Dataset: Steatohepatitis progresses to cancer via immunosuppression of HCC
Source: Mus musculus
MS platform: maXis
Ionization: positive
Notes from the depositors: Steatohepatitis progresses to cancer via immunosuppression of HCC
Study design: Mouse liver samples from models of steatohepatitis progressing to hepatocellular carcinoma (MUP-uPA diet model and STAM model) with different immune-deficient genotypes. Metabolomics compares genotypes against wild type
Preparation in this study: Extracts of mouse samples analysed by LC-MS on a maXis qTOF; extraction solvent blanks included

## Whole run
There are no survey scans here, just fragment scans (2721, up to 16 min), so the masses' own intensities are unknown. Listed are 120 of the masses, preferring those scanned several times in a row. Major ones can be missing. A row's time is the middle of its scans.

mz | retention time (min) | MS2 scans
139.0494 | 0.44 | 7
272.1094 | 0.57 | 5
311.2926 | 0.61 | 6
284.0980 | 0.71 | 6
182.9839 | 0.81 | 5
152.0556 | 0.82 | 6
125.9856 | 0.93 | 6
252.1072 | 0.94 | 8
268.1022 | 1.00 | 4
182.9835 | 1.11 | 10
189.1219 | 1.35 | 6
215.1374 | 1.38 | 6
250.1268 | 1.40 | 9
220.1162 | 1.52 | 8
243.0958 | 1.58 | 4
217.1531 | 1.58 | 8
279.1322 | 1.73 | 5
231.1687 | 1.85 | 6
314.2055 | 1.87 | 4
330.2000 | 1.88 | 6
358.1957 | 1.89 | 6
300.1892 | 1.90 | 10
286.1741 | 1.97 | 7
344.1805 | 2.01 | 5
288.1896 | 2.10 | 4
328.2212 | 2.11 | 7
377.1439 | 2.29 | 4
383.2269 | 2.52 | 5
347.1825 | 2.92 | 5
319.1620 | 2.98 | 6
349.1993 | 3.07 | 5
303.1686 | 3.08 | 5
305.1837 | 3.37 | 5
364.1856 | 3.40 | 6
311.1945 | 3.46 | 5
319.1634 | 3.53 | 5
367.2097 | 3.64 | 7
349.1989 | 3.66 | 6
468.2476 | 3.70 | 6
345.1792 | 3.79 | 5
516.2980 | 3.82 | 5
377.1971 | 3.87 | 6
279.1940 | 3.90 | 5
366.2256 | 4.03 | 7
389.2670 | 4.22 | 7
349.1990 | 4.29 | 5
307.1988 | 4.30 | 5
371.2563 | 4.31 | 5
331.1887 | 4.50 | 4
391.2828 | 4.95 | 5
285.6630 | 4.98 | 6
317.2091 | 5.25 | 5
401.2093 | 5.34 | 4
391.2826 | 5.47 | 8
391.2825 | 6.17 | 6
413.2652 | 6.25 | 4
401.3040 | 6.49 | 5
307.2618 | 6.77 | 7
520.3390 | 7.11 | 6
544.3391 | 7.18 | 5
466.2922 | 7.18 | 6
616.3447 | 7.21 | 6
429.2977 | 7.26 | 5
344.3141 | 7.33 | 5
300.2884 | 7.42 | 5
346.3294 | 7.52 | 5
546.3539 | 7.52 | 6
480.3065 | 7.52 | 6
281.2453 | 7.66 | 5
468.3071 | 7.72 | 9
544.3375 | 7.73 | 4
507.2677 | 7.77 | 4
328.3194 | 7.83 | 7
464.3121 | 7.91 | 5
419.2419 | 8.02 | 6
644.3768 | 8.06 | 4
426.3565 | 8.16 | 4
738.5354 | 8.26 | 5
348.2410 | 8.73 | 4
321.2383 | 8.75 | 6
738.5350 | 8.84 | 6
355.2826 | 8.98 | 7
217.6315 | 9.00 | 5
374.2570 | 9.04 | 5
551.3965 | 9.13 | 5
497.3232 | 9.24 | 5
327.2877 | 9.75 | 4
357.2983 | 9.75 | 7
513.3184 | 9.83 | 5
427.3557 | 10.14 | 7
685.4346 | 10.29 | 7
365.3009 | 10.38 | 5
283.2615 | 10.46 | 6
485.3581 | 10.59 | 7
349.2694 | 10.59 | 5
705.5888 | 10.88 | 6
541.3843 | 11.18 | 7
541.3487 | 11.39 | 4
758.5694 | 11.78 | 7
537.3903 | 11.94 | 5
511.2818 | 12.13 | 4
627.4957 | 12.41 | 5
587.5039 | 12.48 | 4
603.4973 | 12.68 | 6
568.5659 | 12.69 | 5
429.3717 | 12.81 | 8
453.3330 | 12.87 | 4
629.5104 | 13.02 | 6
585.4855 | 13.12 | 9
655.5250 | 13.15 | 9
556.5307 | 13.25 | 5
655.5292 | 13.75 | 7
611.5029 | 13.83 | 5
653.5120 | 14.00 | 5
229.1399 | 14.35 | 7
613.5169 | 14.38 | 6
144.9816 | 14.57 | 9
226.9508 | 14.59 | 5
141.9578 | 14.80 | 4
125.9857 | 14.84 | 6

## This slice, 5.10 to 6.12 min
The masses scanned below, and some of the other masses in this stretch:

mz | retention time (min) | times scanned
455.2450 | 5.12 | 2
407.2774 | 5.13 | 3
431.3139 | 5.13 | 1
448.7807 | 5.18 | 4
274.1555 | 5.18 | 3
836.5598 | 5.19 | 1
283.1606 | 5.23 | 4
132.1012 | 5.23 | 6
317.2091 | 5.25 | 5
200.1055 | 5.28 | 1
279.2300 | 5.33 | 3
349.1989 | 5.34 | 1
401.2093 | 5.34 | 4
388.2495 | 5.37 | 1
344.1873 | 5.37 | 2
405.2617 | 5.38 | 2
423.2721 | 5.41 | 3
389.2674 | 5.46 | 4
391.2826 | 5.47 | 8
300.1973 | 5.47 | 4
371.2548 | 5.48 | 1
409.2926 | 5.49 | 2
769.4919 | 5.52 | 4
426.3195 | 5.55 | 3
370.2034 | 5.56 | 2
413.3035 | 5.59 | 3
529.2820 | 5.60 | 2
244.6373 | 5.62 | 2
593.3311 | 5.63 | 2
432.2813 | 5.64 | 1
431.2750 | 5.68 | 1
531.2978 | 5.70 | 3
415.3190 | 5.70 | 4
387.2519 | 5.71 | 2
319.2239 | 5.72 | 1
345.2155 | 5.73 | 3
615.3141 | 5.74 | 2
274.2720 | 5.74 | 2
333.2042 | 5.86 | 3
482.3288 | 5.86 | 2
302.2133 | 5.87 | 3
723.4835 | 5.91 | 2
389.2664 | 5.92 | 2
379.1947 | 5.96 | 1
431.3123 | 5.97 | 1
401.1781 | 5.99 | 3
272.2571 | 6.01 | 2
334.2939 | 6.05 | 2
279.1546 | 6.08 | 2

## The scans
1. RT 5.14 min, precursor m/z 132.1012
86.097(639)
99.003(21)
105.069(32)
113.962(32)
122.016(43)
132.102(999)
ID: Mass differences fit CH2O2 to 86.097. [M+H]+ of C6H13NO2; a weak lead is Leucine, CC(C)CC(N)C(=O)O or something close to it. Likely class: Carboxylic acids and derivatives.

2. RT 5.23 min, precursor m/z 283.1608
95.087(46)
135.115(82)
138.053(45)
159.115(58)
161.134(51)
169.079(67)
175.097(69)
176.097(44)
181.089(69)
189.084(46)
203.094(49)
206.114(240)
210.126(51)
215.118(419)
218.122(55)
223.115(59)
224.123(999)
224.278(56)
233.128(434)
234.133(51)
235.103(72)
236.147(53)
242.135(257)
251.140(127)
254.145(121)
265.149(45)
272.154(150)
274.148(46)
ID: Tentative composition C12H24N2NaO4+. This scan alone may not settle the call.

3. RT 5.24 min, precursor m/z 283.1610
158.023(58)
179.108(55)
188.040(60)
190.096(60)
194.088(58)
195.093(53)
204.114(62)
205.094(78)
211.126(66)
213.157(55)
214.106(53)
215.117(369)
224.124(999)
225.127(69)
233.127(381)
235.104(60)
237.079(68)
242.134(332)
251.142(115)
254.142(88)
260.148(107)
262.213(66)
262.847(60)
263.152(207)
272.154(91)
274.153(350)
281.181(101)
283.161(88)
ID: Tentative composition C12H24N2NaO4+. This scan alone may not settle the call.

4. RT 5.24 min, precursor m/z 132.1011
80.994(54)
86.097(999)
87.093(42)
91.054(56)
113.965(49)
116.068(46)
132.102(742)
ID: [M+H]+ of C6H13NO2; a weak lead is Leucine, CC(C)CC(N)C(=O)O or something close to it. Likely class: Carboxylic acids and derivatives. This scan alone may not settle the call.

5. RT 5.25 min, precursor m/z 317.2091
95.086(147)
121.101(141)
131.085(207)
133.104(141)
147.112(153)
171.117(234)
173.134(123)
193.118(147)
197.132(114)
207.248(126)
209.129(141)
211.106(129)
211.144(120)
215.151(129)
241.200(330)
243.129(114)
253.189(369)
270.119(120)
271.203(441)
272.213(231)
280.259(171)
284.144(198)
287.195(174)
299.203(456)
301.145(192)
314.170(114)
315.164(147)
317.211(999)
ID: Mass differences fit CH2O2 to 271.203. Assigned ions: 271.203 C19H27O+, 171.117 C13H15+. The ion is C20H29O3+. Some main peaks are unassigned, so the spectrum may be mixed.

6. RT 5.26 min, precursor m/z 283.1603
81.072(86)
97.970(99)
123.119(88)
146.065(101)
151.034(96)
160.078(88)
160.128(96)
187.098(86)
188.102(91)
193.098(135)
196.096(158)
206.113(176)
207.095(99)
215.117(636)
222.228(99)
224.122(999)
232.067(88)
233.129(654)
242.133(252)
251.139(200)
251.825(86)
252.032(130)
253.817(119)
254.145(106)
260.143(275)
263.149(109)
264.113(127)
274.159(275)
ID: Tentative composition C12H24N2NaO4+. This scan alone may not settle the call. Some main peaks are unassigned, so the spectrum may be mixed.

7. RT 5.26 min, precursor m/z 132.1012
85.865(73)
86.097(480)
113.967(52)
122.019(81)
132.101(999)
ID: [M+H]+ of C6H13NO2; a weak lead is Leucine, CC(C)CC(N)C(=O)O or something close to it. Likely class: Carboxylic acids and derivatives.

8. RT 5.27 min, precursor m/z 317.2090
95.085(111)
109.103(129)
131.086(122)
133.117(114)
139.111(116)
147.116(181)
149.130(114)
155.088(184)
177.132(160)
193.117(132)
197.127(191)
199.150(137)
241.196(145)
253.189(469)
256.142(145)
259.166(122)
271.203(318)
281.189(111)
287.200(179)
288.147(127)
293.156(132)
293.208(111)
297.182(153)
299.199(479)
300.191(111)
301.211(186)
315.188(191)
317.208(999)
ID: Mass differences fit H2O to 299.199, CH2O to 287.200, 2 H2O to 281.189, CH2O2 to 271.203. Fragments: 299.199 C20H27O2+, 271.203 C19H27O+. Ion C20H29O3+, likely [M+H]+ of C20H28O3; structure open.

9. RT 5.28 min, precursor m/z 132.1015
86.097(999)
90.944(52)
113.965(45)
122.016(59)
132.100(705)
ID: [M+H]+ of C6H13NO2; a weak lead is Leucine, CC(C)CC(N)C(=O)O or something close to it. Likely class: Carboxylic acids and derivatives.

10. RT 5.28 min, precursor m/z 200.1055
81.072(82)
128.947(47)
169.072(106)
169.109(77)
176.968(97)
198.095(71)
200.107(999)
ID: Tentative composition C13H14NO+. This scan alone may not settle the call.

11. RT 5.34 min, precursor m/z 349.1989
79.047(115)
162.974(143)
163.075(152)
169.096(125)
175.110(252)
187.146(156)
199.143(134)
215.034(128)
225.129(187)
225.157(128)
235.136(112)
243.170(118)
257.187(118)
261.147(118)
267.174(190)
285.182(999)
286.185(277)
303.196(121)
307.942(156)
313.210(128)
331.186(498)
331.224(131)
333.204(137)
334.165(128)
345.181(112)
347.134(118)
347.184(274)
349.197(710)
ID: Mass differences fit H2O to 331.186, CH2O2 to 303.196, CH2O2 + H2O to 285.182, C6H10O5 to 187.146. Fragments: 331.186 C20H27O4+, 285.182 C19H25O2+, 175.110 C12H15O+. Ion C20H29O5+, likely [M+H]+ of C20H28O5; structure open.

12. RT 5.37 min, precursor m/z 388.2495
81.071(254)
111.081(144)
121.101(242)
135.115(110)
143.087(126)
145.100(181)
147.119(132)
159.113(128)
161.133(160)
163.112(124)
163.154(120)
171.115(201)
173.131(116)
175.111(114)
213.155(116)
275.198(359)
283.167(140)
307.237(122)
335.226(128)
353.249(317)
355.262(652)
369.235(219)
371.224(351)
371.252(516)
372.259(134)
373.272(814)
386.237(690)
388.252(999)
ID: Mass differences fit NH3 to 371.224. Small ions: 163.154 C6H19N4O+, 121.101 C9H13+, 81.071 C6H9+. No formula scored well. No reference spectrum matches.

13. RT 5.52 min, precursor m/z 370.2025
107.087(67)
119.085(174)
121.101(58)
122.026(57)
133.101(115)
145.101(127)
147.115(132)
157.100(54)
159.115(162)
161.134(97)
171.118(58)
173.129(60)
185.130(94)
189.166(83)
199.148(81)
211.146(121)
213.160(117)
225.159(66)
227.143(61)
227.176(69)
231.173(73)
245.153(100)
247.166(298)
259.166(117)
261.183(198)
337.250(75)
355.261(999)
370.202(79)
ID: Small ions: 121.101 C9H13+, 107.087 C8H11+. No formula scored well. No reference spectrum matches.

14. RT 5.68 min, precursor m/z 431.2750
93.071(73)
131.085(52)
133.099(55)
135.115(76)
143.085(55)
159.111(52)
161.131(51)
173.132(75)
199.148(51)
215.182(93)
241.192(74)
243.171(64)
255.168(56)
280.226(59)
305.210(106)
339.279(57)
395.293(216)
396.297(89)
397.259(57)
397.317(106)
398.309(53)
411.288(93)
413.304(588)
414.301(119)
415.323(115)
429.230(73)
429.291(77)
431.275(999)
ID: Tentative composition C24H40NaO5+. This scan alone may not settle the call.

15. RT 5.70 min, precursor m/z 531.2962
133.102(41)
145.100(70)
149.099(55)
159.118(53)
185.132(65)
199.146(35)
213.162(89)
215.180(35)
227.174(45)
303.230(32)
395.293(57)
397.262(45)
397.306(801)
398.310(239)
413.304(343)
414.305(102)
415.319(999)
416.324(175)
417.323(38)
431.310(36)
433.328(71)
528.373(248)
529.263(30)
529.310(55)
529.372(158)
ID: Fragments: 433.328 C27H45O4+, 415.319 C24H47O3S+, 413.304 C24H45O3S+, 213.162 C16H21+. The ion is C27H47O8S+. Some main peaks are unassigned, so the spectrum may be mixed.

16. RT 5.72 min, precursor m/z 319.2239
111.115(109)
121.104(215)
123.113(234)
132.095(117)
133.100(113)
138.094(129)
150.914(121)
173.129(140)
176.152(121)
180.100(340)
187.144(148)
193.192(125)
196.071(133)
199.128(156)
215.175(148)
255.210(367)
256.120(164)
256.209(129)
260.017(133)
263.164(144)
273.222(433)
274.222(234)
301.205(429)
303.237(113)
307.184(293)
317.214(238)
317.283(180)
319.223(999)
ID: Mass differences fit C4H8 to 263.164, CH2O2 + H2O to 255.210. Fragments: 273.222 C19H29O+, 263.164 C16H23O3+, 255.210 C19H27+. Tentative composition C20H31O3+. Some main peaks are unassigned, so the spectrum may be mixed.

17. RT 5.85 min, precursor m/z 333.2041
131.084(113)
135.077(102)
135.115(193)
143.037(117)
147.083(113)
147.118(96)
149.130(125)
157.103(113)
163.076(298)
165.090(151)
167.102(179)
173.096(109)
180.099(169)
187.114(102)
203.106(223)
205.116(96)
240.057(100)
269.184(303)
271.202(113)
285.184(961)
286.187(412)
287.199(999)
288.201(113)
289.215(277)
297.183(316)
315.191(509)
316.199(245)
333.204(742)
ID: Mass differences fit H2O to 315.191, 2 H2O to 297.183, CO2 to 289.215, CH2O2 to 287.199. Ion C20H29O4+, likely [M+H]+ of C20H28O4; structure open.

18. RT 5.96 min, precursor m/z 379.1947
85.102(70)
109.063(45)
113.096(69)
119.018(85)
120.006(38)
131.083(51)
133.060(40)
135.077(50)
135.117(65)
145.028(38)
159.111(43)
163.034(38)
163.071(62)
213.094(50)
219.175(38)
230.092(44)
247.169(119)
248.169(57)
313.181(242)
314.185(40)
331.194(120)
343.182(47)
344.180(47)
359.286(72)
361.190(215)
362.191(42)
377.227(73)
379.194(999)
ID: Mass differences fit CH4S to 331.194. Small ions: 135.117 C10H15+, 85.102 C6H13+. No formula scored well. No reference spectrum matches.

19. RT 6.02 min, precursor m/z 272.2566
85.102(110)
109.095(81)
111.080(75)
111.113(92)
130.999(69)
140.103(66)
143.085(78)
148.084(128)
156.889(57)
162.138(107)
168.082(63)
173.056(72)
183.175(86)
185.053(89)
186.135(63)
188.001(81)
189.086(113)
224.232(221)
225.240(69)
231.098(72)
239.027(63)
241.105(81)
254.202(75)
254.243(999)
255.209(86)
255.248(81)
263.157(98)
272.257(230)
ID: Fragments: 183.175 C12H23O+, 111.080 C7H11O+, 85.102 C6H13+. Tentative composition C16H34NO2+.

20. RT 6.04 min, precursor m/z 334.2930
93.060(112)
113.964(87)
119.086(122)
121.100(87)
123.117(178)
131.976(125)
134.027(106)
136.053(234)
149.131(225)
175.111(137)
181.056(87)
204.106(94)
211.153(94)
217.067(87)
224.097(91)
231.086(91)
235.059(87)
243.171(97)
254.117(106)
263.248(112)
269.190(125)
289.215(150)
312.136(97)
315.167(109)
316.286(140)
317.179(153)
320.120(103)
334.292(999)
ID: Tentative composition C18H40NO4+. This scan alone may not settle the call.

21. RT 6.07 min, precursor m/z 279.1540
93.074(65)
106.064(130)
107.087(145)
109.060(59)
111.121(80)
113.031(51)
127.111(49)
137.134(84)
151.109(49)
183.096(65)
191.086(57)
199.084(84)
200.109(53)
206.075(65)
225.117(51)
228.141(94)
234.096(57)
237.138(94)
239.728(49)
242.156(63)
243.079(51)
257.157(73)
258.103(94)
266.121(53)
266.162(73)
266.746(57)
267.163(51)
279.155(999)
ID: Tentative composition C14H24NaO4+. This ion alone may not settle the call.

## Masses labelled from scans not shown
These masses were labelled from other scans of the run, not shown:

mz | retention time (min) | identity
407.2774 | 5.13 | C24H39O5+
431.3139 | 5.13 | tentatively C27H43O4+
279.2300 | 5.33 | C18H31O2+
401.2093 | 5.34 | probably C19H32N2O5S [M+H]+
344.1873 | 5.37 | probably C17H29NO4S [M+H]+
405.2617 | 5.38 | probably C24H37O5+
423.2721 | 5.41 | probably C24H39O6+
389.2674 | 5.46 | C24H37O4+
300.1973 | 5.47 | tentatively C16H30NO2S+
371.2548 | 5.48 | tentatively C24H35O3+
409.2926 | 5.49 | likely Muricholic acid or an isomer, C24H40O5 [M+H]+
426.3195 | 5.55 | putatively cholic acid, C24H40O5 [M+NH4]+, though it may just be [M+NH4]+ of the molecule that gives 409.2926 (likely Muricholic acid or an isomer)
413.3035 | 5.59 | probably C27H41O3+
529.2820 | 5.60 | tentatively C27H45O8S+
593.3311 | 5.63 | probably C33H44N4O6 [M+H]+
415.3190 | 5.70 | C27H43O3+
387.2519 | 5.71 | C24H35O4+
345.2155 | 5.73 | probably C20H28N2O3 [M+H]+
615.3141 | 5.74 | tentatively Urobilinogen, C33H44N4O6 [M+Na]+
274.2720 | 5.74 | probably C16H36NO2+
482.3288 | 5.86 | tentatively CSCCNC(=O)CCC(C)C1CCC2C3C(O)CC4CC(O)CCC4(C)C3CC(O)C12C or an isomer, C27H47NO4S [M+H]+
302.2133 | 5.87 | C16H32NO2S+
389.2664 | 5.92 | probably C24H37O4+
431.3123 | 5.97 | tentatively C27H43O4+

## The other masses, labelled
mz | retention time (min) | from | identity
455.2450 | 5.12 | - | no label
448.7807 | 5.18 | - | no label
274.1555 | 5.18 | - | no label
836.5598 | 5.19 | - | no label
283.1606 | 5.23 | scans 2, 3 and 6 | tentatively C12H24N2NaO4+
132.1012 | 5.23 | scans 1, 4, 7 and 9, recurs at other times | tentatively Leucine or an isomer, C6H13NO2 [M+H]+ (perhaps background, or a peak's tail)
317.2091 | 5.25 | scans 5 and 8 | probably C20H28O3 [M+H]+
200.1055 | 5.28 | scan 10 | tentatively C13H14NO+
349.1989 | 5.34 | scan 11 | probably C20H28O5 [M+H]+
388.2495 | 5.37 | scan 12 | no label
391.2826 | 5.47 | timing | probably [M+H-H2O]+ of the molecule that gives 409.2926 (likely Muricholic acid or an isomer)
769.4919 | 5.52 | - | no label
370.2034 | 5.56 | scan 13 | no label
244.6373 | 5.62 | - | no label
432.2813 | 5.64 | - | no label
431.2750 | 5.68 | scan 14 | tentatively C24H40NaO5+
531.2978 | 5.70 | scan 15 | probably C27H47O8S+ (the spectrum may be mixed)
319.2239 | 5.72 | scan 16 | tentatively C20H31O3+ (the spectrum may be mixed)
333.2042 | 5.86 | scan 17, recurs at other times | probably C20H28O4 [M+H]+ (perhaps background, or a peak's tail)
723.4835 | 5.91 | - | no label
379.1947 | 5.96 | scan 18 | no label
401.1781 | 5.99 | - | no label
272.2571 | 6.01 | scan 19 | tentatively C16H34NO2+
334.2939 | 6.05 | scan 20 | tentatively C18H40NO4+
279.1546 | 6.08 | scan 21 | tentatively C14H24NaO4+

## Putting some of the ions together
- At 5.49 min, 2 masses probably come from one molecule, likely Muricholic acid or an isomer (C24H40O5): 409.2926 [M+H]+ and 391.2826 [M+H-H2O]+.